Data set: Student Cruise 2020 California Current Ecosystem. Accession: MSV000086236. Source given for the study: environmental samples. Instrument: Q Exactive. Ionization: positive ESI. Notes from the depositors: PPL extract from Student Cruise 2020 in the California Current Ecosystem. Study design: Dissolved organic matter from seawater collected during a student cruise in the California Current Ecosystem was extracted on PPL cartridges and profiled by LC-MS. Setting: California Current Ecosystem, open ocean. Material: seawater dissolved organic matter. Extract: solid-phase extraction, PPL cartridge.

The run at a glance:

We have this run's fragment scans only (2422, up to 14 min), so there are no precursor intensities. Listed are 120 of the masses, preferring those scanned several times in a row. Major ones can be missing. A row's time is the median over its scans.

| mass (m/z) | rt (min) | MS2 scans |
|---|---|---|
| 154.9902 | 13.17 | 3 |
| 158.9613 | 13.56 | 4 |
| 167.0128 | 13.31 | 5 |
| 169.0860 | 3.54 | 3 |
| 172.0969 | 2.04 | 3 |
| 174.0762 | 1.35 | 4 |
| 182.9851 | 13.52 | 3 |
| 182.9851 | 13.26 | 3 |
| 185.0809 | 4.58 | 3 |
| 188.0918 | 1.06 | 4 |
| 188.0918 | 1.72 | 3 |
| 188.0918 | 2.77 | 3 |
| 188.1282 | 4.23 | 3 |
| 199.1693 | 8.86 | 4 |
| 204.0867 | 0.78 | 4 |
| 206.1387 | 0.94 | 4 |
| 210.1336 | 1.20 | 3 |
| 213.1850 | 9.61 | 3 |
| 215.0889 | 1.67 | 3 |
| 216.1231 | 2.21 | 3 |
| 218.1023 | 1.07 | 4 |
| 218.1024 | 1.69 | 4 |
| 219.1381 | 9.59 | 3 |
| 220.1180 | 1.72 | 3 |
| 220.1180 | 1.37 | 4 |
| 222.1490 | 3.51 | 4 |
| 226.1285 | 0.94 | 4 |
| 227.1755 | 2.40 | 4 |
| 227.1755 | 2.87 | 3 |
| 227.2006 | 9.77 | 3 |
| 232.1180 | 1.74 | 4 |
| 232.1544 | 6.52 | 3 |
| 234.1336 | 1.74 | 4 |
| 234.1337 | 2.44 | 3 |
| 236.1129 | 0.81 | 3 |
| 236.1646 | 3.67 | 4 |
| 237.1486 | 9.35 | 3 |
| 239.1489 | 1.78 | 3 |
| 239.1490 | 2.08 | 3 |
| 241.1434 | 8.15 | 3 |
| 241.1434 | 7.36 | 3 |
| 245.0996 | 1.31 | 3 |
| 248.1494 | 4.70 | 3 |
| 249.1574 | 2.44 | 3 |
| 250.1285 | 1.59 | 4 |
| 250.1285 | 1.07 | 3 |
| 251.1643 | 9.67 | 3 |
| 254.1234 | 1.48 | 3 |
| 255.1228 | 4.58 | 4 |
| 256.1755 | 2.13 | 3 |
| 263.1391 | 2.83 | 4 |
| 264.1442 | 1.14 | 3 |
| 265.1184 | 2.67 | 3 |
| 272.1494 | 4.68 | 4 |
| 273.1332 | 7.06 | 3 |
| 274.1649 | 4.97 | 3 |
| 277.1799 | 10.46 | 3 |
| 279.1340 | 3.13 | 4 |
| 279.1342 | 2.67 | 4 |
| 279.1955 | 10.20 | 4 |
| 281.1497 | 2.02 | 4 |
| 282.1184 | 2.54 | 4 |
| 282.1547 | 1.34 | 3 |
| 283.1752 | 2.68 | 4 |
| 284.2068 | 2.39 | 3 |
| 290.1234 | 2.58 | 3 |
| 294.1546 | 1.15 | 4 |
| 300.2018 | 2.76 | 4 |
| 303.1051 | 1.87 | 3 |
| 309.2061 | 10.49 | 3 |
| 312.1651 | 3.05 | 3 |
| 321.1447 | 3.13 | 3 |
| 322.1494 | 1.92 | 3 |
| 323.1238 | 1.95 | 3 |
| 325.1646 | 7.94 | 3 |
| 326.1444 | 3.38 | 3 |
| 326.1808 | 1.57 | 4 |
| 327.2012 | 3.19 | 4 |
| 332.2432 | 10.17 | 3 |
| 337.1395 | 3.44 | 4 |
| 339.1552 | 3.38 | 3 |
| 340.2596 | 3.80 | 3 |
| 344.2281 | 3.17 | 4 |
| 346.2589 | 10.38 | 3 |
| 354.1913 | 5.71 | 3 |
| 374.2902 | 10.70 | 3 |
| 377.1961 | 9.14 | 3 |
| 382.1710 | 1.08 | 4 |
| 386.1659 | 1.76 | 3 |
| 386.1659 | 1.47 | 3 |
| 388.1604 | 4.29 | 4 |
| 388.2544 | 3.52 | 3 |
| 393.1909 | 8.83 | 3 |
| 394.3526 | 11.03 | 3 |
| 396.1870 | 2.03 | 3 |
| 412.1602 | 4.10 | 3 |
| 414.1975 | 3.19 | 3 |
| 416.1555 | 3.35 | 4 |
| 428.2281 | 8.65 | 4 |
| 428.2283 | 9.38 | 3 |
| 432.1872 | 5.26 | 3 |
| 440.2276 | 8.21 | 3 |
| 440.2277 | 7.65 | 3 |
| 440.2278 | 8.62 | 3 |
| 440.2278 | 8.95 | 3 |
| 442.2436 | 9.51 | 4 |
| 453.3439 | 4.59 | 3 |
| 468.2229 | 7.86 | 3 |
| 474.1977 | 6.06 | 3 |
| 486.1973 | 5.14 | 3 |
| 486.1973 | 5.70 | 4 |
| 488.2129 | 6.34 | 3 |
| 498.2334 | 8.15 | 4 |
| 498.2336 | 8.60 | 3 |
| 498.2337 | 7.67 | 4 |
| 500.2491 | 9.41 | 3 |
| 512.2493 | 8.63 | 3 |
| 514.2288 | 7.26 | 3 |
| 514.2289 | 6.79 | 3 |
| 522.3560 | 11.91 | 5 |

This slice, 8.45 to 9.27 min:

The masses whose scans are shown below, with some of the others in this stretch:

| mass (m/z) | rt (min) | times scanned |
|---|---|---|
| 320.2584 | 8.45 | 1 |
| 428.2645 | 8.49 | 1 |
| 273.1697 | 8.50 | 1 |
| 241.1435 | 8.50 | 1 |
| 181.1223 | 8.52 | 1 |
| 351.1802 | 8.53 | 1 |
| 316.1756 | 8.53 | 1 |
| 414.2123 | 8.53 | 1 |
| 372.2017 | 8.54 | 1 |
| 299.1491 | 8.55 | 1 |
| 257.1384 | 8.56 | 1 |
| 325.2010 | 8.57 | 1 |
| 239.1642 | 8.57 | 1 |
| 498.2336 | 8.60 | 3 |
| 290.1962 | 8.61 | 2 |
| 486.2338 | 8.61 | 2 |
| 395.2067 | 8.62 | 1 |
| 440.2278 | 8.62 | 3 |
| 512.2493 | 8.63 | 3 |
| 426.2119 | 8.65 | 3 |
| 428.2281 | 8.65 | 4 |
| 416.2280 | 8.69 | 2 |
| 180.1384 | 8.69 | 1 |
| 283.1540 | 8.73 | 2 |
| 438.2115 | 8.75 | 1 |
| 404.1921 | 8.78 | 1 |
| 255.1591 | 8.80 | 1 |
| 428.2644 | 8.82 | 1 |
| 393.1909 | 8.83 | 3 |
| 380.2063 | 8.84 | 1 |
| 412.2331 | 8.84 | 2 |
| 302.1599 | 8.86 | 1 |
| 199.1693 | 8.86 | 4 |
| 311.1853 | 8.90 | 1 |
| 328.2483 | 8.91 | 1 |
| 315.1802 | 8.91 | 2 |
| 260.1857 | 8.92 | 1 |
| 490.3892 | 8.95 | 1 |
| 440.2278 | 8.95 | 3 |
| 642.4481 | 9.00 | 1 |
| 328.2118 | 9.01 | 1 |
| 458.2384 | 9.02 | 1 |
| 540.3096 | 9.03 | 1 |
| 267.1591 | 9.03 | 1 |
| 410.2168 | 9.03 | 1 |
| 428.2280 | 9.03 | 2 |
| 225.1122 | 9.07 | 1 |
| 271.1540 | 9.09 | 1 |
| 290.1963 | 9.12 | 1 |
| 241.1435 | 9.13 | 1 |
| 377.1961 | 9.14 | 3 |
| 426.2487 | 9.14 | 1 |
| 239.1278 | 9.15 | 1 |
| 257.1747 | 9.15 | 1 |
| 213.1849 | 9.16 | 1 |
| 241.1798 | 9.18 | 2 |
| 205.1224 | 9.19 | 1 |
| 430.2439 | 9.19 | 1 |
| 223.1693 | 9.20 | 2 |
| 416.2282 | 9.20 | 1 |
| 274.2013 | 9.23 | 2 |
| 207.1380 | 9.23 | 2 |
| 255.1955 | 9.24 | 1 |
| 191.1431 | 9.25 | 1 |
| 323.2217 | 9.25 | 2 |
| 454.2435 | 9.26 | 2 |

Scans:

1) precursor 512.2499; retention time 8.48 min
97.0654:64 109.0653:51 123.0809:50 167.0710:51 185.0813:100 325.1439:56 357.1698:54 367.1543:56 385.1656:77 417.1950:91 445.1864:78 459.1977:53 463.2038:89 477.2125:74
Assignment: C25H38NO10+; most likely C25H34O10 as [M+NH4]+. No structure assigned.
Peak formulas, by exact mass: m/z 97.0654 C6H9O+; m/z 109.0653 C7H9O+; m/z 123.0809 C8H11O+; m/z 167.0710 C9H11O3+; m/z 185.0813 C9H13O4+; m/z 367.1543 C22H23O5+; m/z 385.1656 C22H25O6+; m/z 445.1864 C24H29O8+; m/z 477.2125 C25H33O9+ loss of H2O + NH3

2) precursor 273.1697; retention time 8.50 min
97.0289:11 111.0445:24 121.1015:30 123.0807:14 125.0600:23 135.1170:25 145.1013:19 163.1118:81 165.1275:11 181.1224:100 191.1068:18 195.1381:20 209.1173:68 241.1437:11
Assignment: C14H25O5+; most likely C14H24O5 as [M+H]+. No structure assigned.
Structure candidates for C14H24O5 [M+H]+, most likely first: dimethyl 4-oxododecanedioate, COC(=O)CCCCCCCC(=O)CCC(=O)OC: 0.11; not listed: 0.89
Peak formulas, by exact mass: m/z 97.0289 C5H5O2+ loss of C9H20O3; m/z 111.0445 C6H7O2+ loss of C8H18O3; m/z 121.1015 C9H13+ loss of C5H12O5; m/z 123.0807 C8H11O+ loss of C6H14O4; m/z 125.0600 C7H9O2+ loss of C7H16O3; m/z 135.1170 C10H15+ loss of C4H10O5; m/z 145.1013 C11H13+; m/z 163.1118 C11H15O+; m/z 165.1275 C11H17O+ loss of C3H8O4; m/z 181.1224 C11H17O2+ loss of C3H8O3; m/z 191.1068 C12H15O2+; m/z 195.1381 C12H19O2+ loss of C2H6O3; m/z 209.1173 C12H17O3+; m/z 241.1437 C13H21O4+ loss of CH4O

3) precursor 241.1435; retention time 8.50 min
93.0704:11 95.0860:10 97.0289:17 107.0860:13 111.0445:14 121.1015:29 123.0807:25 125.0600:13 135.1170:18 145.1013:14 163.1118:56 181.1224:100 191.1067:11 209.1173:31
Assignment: The ion is C13H21O4+.
Peak formulas, by exact mass: m/z 93.0704 C7H9+ loss of C6H12O4; m/z 95.0860 C7H11+ loss of C6H10O4; m/z 97.0289 C5H5O2+ loss of C8H16O2; m/z 107.0860 C8H11+ loss of C5H10O4; m/z 111.0445 C6H7O2+ loss of C7H14O2; m/z 121.1015 C9H13+ loss of C4H8O4; m/z 123.0807 C8H11O+ loss of C5H10O3; m/z 125.0600 C7H9O2+ loss of C6H12O2; m/z 135.1170 C10H15+ loss of C3H6O4; m/z 145.1013 C11H13+; m/z 163.1118 C11H15O+ loss of C2H6O3; m/z 181.1224 C11H17O2+ loss of C2H4O2; m/z 191.1067 C12H15O2+; m/z 209.1173 C12H17O3+ loss of CH4O

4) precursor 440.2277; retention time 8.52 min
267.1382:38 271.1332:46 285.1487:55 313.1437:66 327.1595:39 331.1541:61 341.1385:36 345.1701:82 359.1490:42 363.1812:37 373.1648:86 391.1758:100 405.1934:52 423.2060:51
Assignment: C22H34NO8+; most likely C22H30O8 as [M+NH4]+. No structure assigned.
Peak formulas, by exact mass: m/z 313.1437 C19H21O4+; m/z 327.1595 C20H23O4+; m/z 331.1541 C19H23O5+; m/z 341.1385 C20H21O5+; m/z 345.1701 C20H25O5+; m/z 359.1490 C20H23O6+; m/z 363.1812 C20H27O6+ loss of C2H7NO2; m/z 373.1648 C21H25O6+; m/z 391.1758 C21H27O7+

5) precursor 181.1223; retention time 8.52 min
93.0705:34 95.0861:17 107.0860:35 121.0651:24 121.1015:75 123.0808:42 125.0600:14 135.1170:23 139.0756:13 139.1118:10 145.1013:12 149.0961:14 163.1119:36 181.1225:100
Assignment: The ion is C11H17O2+.
Peak formulas, by exact mass: m/z 93.0705 C7H9+ loss of C4H8O2; m/z 95.0861 C7H11+ loss of C4H6O2; m/z 107.0860 C8H11+ loss of C3H6O2; m/z 121.0651 C8H9O+ loss of C3H8O; m/z 121.1015 C9H13+ loss of C2H4O2; m/z 123.0808 C8H11O+ loss of C3H6O; m/z 125.0600 C7H9O2+ loss of C4H8; m/z 135.1170 C10H15+ loss of CH2O2; m/z 139.0756 C8H11O2+ loss of C3H6; m/z 139.1118 C9H15O+ loss of C2H2O; m/z 145.1013 C11H13+ loss of 2 H2O; m/z 149.0961 C10H13O+ loss of CH4O; m/z 163.1119 C11H15O+ loss of H2O; m/z 181.1225 C11H17O2+ precursor

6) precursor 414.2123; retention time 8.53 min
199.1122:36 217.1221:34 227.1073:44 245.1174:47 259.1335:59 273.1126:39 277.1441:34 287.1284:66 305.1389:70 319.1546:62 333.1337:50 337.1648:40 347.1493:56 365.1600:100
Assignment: C20H32NO8+; most likely C20H28O8 as [M+NH4]+. No structure assigned.
Peak formulas, by exact mass: m/z 199.1122 C14H15O+; m/z 217.1221 C14H17O2+ loss of C6H15NO6; m/z 227.1073 C15H15O2+; m/z 277.1441 C16H21O4+ loss of C4H11NO4; m/z 287.1284 C17H19O4+; m/z 305.1389 C17H21O5+; m/z 319.1546 C18H23O5+; m/z 333.1337 C18H21O6+; m/z 337.1648 C18H25O6+ loss of C2H7NO2; m/z 347.1493 C19H23O6+; m/z 365.1600 C19H25O7+

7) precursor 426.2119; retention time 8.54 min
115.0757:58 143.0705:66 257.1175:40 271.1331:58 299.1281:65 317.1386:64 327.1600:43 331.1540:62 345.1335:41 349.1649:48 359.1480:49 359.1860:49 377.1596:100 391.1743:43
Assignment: C21H32NO8+; most likely C21H28O8 as [M+NH4]+. No structure assigned.
Peak formulas, by exact mass: m/z 115.0757 C6H11O2+; m/z 143.0705 C7H11O3+; m/z 299.1281 C18H19O4+; m/z 317.1386 C18H21O5+; m/z 327.1600 C20H23O4+; m/z 331.1540 C19H23O5+; m/z 345.1335 C19H21O6+; m/z 349.1649 C19H25O6+ loss of C2H7NO2; m/z 377.1596 C20H25O7+

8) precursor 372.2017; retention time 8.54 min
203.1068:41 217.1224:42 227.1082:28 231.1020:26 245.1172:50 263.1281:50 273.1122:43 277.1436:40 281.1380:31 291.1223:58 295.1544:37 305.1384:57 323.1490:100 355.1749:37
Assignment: C18H30NO7+; most likely C18H26O7 as [M+NH4]+. No structure assigned.
Peak formulas, by exact mass: m/z 203.1068 C13H15O2+; m/z 227.1082 C15H15O2+; m/z 245.1172 C15H17O3+; m/z 263.1281 C15H19O4+; m/z 273.1122 C16H17O4+; m/z 277.1436 C16H21O4+; m/z 295.1544 C16H23O5+ loss of C2H7NO2; m/z 305.1384 C17H21O5+; m/z 323.1490 C17H23O6+

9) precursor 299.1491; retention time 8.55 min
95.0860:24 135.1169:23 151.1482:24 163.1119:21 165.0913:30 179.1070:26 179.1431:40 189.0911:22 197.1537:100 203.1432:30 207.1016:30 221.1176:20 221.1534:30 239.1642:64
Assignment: Tentative composition C15H23O6+.
Peak formulas, by exact mass: m/z 95.0860 C7H11+; m/z 135.1169 C10H15+ loss of C5H8O6; m/z 151.1482 C11H19+ loss of C4H4O6; m/z 163.1119 C11H15O+ loss of C4H8O5; m/z 165.0913 C10H13O2+ loss of C5H10O4; m/z 179.1070 C11H15O2+ loss of C4H8O4; m/z 179.1431 C12H19O+ loss of C3H4O5; m/z 189.0911 C12H13O2+; m/z 197.1537 C12H21O2+ loss of C3H2O4; m/z 203.1432 C14H19O+ loss of CH4O5; m/z 207.1016 C12H15O3+ loss of C3H8O3; m/z 221.1176 C13H17O3+ loss of C2H6O3; m/z 221.1534 C14H21O2+ loss of CH2O4

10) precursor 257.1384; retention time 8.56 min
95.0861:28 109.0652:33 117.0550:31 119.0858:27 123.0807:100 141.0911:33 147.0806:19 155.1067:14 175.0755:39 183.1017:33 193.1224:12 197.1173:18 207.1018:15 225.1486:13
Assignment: C13H21O5+; most likely C13H20O5 as [M+H]+. No structure assigned.
Peak formulas, by exact mass: m/z 95.0861 C7H11+ loss of C6H10O5; m/z 109.0652 C7H9O+ loss of C6H12O4; m/z 117.0550 C5H9O3+ loss of C8H12O2; m/z 119.0858 C9H11+ loss of C4H10O5; m/z 123.0807 C8H11O+ loss of C5H10O4; m/z 141.0911 C8H13O2+ loss of C5H8O3; m/z 147.0806 C10H11O+; m/z 155.1067 C9H15O2+ loss of C4H6O3; m/z 175.0755 C11H11O2+; m/z 183.1017 C10H15O3+ loss of C3H6O2; m/z 193.1224 C12H17O2+ loss of CH2O2 + H2O; m/z 197.1173 C11H17O3+ loss of C2H4O2; m/z 207.1018 C12H15O3+

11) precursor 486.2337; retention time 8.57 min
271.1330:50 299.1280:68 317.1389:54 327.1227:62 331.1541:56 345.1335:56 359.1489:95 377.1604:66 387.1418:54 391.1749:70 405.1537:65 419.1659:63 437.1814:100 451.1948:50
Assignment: C23H36NO10+; most likely C23H32O10 as [M+NH4]+. No structure assigned.
Peak formulas, by exact mass: m/z 359.1489 C20H23O6+; m/z 377.1604 C20H25O7+; m/z 437.1814 C22H29O9+

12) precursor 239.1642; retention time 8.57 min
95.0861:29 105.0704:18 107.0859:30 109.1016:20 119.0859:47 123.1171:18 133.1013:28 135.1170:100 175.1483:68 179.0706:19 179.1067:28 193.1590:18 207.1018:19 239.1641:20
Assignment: Level 3: related to the [M+H-H2O]+ ion of 5-hydroxyculmorin, CC1(C)C(O)CCC2(C)C3C(O)CC2(C)C(O)C31, with +O -CH2 (+1.9793 Da). 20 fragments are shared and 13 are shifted. That gives C14H23O3+. The formula is firmer than the structure.
Peak formulas, by exact mass: m/z 95.0861 C7H11+ loss of C7H12O3; m/z 105.0704 C8H9+ loss of C6H14O3; m/z 107.0859 C8H11+ loss of C6H12O3; m/z 109.1016 C8H13+ loss of C6H10O3; m/z 119.0859 C9H11+ loss of C5H12O3; m/z 123.1171 C9H15+ loss of C5H8O3; m/z 133.1013 C10H13+ loss of C4H10O3; m/z 135.1170 C10H15+ loss of C4H8O3; m/z 175.1483 C13H19+ loss of CH2O2 + H2O; m/z 179.1067 C11H15O2+ loss of C3H8O; m/z 193.1590 C13H21O+ loss of CH2O2; m/z 239.1641 C14H23O3+ precursor

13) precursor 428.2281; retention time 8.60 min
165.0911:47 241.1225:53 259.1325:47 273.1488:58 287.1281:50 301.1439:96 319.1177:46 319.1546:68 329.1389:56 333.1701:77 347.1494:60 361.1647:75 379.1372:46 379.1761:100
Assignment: C21H34NO8+; most likely C21H30O8 as [M+NH4]+. No structure assigned.
Peak formulas, by exact mass: m/z 165.0911 C10H13O2+; m/z 301.1439 C18H21O4+; m/z 319.1546 C18H23O5+; m/z 329.1389 C19H21O5+; m/z 333.1701 C19H25O5+; m/z 347.1494 C19H23O6+; m/z 361.1647 C20H25O6+; m/z 379.1761 C20H27O7+

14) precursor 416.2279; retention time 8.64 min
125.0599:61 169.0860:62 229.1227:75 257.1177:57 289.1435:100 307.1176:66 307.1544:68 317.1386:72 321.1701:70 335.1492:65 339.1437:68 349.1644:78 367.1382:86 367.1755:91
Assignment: The ion is C20H34NO8+.
Peak formulas, by exact mass: m/z 125.0599 C7H9O2+; m/z 169.0860 C9H13O3+; m/z 289.1435 C17H21O4+; m/z 307.1544 C17H23O5+; m/z 317.1386 C18H21O5+; m/z 321.1701 C18H25O5+; m/z 335.1492 C18H23O6+; m/z 339.1437 C17H23O7+; m/z 349.1644 C19H25O6+; m/z 367.1755 C19H27O7+

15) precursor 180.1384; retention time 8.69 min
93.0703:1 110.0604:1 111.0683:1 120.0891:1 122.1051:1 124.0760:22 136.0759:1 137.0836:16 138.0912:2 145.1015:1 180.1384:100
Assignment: The ion is C11H18NO+.
Peak formulas, by exact mass: m/z 110.0604 C6H8NO+ loss of C5H10; m/z 124.0760 C7H10NO+ loss of C4H8; m/z 136.0759 C8H10NO+ loss of C3H8; m/z 137.0836 C8H11NO+•; m/z 138.0912 C8H12NO+ loss of C3H6; m/z 180.1384 C11H18NO+ precursor

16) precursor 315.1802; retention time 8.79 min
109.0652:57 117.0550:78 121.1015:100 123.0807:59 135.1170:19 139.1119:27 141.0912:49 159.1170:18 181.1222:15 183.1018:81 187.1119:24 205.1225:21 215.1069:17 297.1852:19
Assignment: C16H27O6+; most likely C16H26O6 as [M+H]+. No structure assigned.
Peak formulas, by exact mass: m/z 109.0652 C7H9O+; m/z 117.0550 C5H9O3+ loss of C11H18O3; m/z 121.1015 C9H13+ loss of C7H14O6; m/z 123.0807 C8H11O+ loss of C8H16O5; m/z 135.1170 C10H15+ loss of C6H12O6; m/z 139.1119 C9H15O+ loss of C7H12O5; m/z 141.0912 C8H13O2+ loss of C8H14O4; m/z 159.1170 C12H15+; m/z 181.1222 C11H17O2+ loss of C5H10O4; m/z 183.1018 C10H15O3+ loss of C6H12O3; m/z 187.1119 C13H15O+; m/z 205.1225 C13H17O2+; m/z 215.1069 C14H15O2+

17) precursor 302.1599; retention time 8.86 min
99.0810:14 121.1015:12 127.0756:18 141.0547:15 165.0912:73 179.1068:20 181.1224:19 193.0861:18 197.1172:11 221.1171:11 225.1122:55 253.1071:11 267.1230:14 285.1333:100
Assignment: C14H24NO6+; most likely C14H20O6 as [M+NH4]+. No structure assigned.
Peak formulas, by exact mass: m/z 99.0810 C6H11O+; m/z 121.1015 C9H13+ loss of C5H11NO6; m/z 127.0756 C7H11O2+ loss of C7H13NO4; m/z 141.0547 C7H9O3+ loss of C7H15NO3; m/z 165.0912 C10H13O2+ loss of C4H11NO4; m/z 179.1068 C11H15O2+ loss of C3H9NO4; m/z 181.1224 C11H17O2+ loss of C3H7NO4; m/z 193.0861 C11H13O3+; m/z 197.1172 C11H17O3+ loss of C3H7NO3; m/z 221.1171 C13H17O3+; m/z 225.1122 C12H17O4+ loss of C2H7NO2; m/z 253.1071 C13H17O5+; m/z 267.1230 C14H19O5+ loss of H2O + NH3; m/z 285.1333 C14H21O6+ loss of NH3

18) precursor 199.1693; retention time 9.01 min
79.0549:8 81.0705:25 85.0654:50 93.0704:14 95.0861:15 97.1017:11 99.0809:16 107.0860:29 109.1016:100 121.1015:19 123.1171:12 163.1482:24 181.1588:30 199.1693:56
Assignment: The ion is C12H23O2+.
Peak formulas, by exact mass: m/z 79.0549 C6H7+; m/z 81.0705 C6H9+ loss of C6H14O2; m/z 85.0654 C5H9O+ loss of C7H14O; m/z 93.0704 C7H9+; m/z 95.0861 C7H11+ loss of C5H12O2; m/z 97.1017 C7H13+ loss of C5H10O2; m/z 99.0809 C6H11O+ loss of C6H12O; m/z 107.0860 C8H11+; m/z 109.1016 C8H13+ loss of C4H10O2; m/z 121.1015 C9H13+; m/z 123.1171 C9H15+ loss of C3H8O2; m/z 163.1482 C12H19+ loss of 2 H2O; m/z 181.1588 C12H21O+ loss of H2O; m/z 199.1693 C12H23O2+ precursor

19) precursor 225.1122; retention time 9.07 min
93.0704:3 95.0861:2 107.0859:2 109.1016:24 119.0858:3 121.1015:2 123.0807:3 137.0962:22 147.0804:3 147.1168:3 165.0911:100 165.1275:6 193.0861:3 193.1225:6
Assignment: C12H17O4+; most likely C12H16O4 as [M+H]+. No structure assigned.
Structure candidates for C12H16O4 [M+H]+, most likely first: COC(=O)C12CCC(C)(C(=O)C1=O)C2(C)C: 0.25; CC(=O)OC1CC2C(=O)C(=O)C1(C)C2(C)C: 0.25; methyl 5-methyl-2,6-dioxobicyclo[3.3.1]nonane-1-carboxylate, COC(=O)C12CCC(=O)C(C)(CCC1=O)C2: 0.12; C=C(C)C1(C(=O)OC)CCC(=O)C(C)C1=O: 0.09; not listed: 0.29
Peak formulas, by exact mass: m/z 109.1016 C8H13+ loss of C4H4O4; m/z 137.0962 C9H13O+ loss of C3H4O3; m/z 165.0911 C10H13O2+ loss of C2H4O2

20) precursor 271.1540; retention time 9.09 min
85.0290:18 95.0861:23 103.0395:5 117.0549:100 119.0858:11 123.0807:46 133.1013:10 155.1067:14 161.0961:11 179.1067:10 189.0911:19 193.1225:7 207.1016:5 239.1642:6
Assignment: C14H23O5+; most likely C14H22O5 as [M+H]+. No structure assigned.
Peak formulas, by exact mass: m/z 85.0290 C4H5O2+ loss of C10H18O3; m/z 95.0861 C7H11+ loss of C7H12O5; m/z 103.0395 C4H7O3+ loss of C10H16O2; m/z 117.0549 C5H9O3+ loss of C9H14O2; m/z 119.0858 C9H11+ loss of C5H12O5; m/z 123.0807 C8H11O+ loss of C6H12O4; m/z 133.1013 C10H13+ loss of C4H10O5; m/z 155.1067 C9H15O2+ loss of C5H8O3; m/z 161.0961 C11H13O+; m/z 179.1067 C11H15O2+ loss of C3H8O3; m/z 189.0911 C12H13O2+; m/z 193.1225 C12H17O2+ loss of C2H6O3; m/z 207.1016 C12H15O3+

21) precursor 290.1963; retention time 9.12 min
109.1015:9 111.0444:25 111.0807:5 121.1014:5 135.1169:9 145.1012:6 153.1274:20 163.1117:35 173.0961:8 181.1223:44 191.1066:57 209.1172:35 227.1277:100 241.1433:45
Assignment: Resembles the [M+NH4]+ spectrum of 4-Oxododecanedioic acid (O=C(O)CCCCCCCC(=O)CCC(=O)O, m/z 262.1649); the precursor differs by +C2H4. (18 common, 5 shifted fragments) So [M+NH4]+ of C14H24O5. The link is tentative.
Peak formulas, by exact mass: m/z 109.1015 C8H13+ loss of C6H15NO5; m/z 111.0444 C6H7O2+; m/z 111.0807 C7H11O+ loss of C7H17NO4; m/z 121.1014 C9H13+; m/z 135.1169 C10H15+; m/z 145.1012 C11H13+; m/z 153.1274 C10H17O+ loss of C4H11NO4; m/z 163.1117 C11H15O+; m/z 173.0961 C12H13O+; m/z 181.1223 C11H17O2+; m/z 191.1066 C12H15O2+; m/z 209.1172 C12H17O3+; m/z 227.1277 C12H19O4+

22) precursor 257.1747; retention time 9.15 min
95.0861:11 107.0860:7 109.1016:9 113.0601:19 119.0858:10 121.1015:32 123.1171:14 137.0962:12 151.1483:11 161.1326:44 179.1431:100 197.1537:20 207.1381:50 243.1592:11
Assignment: The ion is C14H25O4+.
Peak formulas, by exact mass: m/z 95.0861 C7H11+ loss of C7H14O4; m/z 107.0860 C8H11+ loss of C6H14O4; m/z 109.1016 C8H13+ loss of C6H12O4; m/z 113.0601 C6H9O2+ loss of C8H16O2; m/z 119.0858 C9H11+; m/z 121.1015 C9H13+ loss of C5H12O4; m/z 123.1171 C9H15+ loss of C5H10O4; m/z 137.0962 C9H13O+ loss of C5H12O3; m/z 151.1483 C11H19+ loss of C3H6O4; m/z 161.1326 C12H17+; m/z 179.1431 C12H19O+ loss of C2H6O3; m/z 197.1537 C12H21O2+ loss of C2H4O2; m/z 207.1381 C13H19O2+; m/z 243.1592 C13H23O4+ loss of CH2

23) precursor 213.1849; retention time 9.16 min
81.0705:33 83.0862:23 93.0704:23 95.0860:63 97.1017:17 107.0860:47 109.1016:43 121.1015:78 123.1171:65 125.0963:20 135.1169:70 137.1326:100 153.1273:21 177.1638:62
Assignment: C13H25O2+; most likely C13H24O2 as [M+H]+. No structure assigned.
Peak formulas, by exact mass: m/z 81.0705 C6H9+ loss of C7H16O2; m/z 83.0862 C6H11+ loss of C7H14O2; m/z 93.0704 C7H9+; m/z 95.0860 C7H11+ loss of C6H14O2; m/z 97.1017 C7H13+ loss of C6H12O2; m/z 107.0860 C8H11+; m/z 109.1016 C8H13+ loss of C5H12O2; m/z 123.1171 C9H15+ loss of C4H10O2; m/z 125.0963 C8H13O+ loss of C5H12O; m/z 135.1169 C10H15+; m/z 137.1326 C10H17+ loss of C3H8O2; m/z 153.1273 C10H17O+ loss of C3H8O; m/z 177.1638 C13H21+ loss of 2 H2O

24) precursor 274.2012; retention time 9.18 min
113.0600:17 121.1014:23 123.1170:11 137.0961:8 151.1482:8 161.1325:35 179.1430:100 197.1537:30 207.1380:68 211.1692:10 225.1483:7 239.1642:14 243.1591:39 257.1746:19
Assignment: The ion is C14H28NO4+.
Peak formulas, by exact mass: m/z 113.0600 C6H9O2+ loss of C8H19NO2; m/z 121.1014 C9H13+; m/z 123.1170 C9H15+ loss of C5H13NO4; m/z 137.0961 C9H13O+; m/z 151.1482 C11H19+ loss of C3H9NO4; m/z 161.1325 C12H17+; m/z 179.1430 C12H19O+; m/z 197.1537 C12H21O2+ loss of C2H7NO2; m/z 207.1380 C13H19O2+; m/z 211.1692 C13H23O2+ loss of CH5NO2; m/z 225.1483 C13H21O3+; m/z 239.1642 C14H23O3+ loss of H2O + NH3; m/z 243.1591 C13H23O4+ loss of CH5N; m/z 257.1746 C14H25O4+ loss of NH3

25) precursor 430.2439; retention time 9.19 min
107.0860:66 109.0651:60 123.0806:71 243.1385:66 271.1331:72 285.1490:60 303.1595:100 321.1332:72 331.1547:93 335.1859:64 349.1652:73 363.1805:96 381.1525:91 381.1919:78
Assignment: C21H36NO8+; most likely C21H32O8 as [M+NH4]+. No structure assigned.
Peak formulas, by exact mass: m/z 107.0860 C8H11+; m/z 109.0651 C7H9O+; m/z 123.0806 C8H11O+; m/z 285.1490 C18H21O3+; m/z 303.1595 C18H23O4+; m/z 331.1547 C19H23O5+; m/z 335.1859 C19H27O5+; m/z 349.1652 C19H25O6+; m/z 363.1805 C20H27O6+; m/z 381.1919 C20H29O7+

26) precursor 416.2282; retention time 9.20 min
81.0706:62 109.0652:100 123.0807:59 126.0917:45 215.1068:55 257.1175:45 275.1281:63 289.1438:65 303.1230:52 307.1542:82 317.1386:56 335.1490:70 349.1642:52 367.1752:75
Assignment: The ion is C20H34NO8+.
Peak formulas, by exact mass: m/z 81.0706 C6H9+; m/z 109.0652 C7H9O+; m/z 123.0807 C8H11O+; m/z 215.1068 C14H15O2+; m/z 289.1438 C17H21O4+; m/z 303.1230 C17H19O5+; m/z 307.1542 C17H23O5+; m/z 317.1386 C18H21O5+; m/z 335.1490 C18H23O6+; m/z 367.1752 C19H27O7+

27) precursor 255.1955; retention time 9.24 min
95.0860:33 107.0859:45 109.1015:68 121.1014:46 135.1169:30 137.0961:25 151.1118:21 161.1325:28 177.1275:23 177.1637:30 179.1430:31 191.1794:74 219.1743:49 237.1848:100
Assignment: The ion is C15H27O3+.
Peak formulas, by exact mass: m/z 95.0860 C7H11+ loss of C8H16O3; m/z 107.0859 C8H11+ loss of C7H16O3; m/z 109.1015 C8H13+ loss of C7H14O3; m/z 121.1014 C9H13+ loss of C6H14O3; m/z 135.1169 C10H15+ loss of C5H12O3; m/z 137.0961 C9H13O+ loss of C6H14O2; m/z 151.1118 C10H15O+ loss of C5H12O2; m/z 161.1325 C12H17+; m/z 177.1275 C12H17O+; m/z 177.1637 C13H21+ loss of C2H6O3; m/z 179.1430 C12H19O+ loss of C3H8O2; m/z 191.1794 C14H23+ loss of CH2O2 + H2O; m/z 219.1743 C15H23O+ loss of 2 H2O; m/z 237.1848 C15H25O2+ loss of H2O

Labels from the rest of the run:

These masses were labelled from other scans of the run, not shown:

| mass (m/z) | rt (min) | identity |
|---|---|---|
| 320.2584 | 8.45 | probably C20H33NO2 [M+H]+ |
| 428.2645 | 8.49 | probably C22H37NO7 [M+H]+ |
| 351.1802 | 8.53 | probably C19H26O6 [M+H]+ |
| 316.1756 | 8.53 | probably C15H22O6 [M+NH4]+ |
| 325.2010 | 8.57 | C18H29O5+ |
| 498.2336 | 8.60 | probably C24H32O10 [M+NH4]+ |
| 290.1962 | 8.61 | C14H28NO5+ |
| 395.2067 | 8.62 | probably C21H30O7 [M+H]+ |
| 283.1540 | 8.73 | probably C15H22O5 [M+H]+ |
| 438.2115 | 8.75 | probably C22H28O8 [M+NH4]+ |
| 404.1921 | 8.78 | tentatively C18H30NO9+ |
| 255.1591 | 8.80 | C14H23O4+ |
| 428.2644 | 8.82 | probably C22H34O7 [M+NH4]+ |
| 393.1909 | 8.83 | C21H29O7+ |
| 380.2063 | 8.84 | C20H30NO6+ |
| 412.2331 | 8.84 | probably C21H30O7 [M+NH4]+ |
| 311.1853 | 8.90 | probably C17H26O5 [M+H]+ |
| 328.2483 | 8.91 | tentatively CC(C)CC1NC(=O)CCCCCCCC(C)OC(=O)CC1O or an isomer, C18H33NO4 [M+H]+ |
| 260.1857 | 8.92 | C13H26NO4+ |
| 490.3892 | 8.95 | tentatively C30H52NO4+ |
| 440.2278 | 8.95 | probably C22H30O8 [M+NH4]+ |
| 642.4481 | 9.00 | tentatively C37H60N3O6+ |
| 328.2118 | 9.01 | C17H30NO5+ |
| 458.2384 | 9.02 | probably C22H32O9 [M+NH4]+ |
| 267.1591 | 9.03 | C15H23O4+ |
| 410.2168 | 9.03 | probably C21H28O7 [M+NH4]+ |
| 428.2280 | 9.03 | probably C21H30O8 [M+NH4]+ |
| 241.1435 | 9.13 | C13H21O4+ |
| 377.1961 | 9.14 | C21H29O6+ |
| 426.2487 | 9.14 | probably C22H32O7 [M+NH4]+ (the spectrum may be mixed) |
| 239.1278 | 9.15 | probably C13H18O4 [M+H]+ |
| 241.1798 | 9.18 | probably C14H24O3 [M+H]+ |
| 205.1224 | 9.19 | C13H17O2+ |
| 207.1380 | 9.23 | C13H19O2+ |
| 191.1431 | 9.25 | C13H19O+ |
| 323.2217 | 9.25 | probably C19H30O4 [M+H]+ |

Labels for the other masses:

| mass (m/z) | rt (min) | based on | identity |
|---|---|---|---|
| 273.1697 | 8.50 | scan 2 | probably C14H24O5 [M+H]+ |
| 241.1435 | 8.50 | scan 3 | C13H21O4+ |
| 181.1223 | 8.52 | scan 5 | C11H17O2+ |
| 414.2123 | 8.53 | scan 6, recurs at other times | probably C20H28O8 [M+NH4]+ (perhaps background, or a peak's tail) |
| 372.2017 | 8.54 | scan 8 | probably C18H26O7 [M+NH4]+ |
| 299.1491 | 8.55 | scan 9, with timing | probably [M+H]+ of the molecule that gives 316.1756 (C15H22O6) |
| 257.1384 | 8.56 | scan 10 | probably C13H20O5 [M+H]+ |
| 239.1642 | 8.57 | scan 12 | C14H23O3+ |
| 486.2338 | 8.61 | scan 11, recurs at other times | probably C23H32O10 [M+NH4]+ (perhaps background, or a peak's tail) |
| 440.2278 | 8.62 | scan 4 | probably C22H30O8 [M+NH4]+ |
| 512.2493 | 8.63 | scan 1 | probably C25H34O10 [M+NH4]+ |
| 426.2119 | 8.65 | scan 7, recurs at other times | probably C21H28O8 [M+NH4]+ (perhaps background, or a peak's tail) |
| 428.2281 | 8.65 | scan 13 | probably C21H30O8 [M+NH4]+ |
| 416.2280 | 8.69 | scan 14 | C20H34NO8+ |
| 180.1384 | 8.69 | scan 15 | C11H18NO+ |
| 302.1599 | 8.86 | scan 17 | probably C14H20O6 [M+NH4]+ |
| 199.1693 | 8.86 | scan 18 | C12H23O2+ |
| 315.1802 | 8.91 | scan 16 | probably C16H26O6 [M+H]+ |
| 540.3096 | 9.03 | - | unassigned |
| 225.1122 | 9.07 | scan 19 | probably C12H16O4 [M+H]+ |
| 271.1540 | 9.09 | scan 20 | probably C14H22O5 [M+H]+ |
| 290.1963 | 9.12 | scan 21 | probably C14H24O5 [M+NH4]+ |
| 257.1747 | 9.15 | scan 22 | C14H25O4+ |
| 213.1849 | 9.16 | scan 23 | probably C13H24O2 [M+H]+ |
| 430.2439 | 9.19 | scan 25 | probably C21H32O8 [M+NH4]+ |
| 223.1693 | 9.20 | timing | probably [M+H-H2O]+ of the molecule that gives 241.1798 (C14H24O3) |
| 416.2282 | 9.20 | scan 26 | C20H34NO8+ |
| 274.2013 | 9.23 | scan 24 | C14H28NO4+ |
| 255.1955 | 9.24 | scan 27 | C15H27O3+ |
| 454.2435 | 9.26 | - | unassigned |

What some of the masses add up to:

- At 8.53 min, 2 masses probably come from one molecule, C15H22O6: 316.1756 [M+NH4]+ and 299.1491 [M+H]+.
- At 9.18 min, 2 masses probably come from one molecule, C14H24O3: 241.1798 [M+H]+ and 223.1693 [M+H-H2O]+.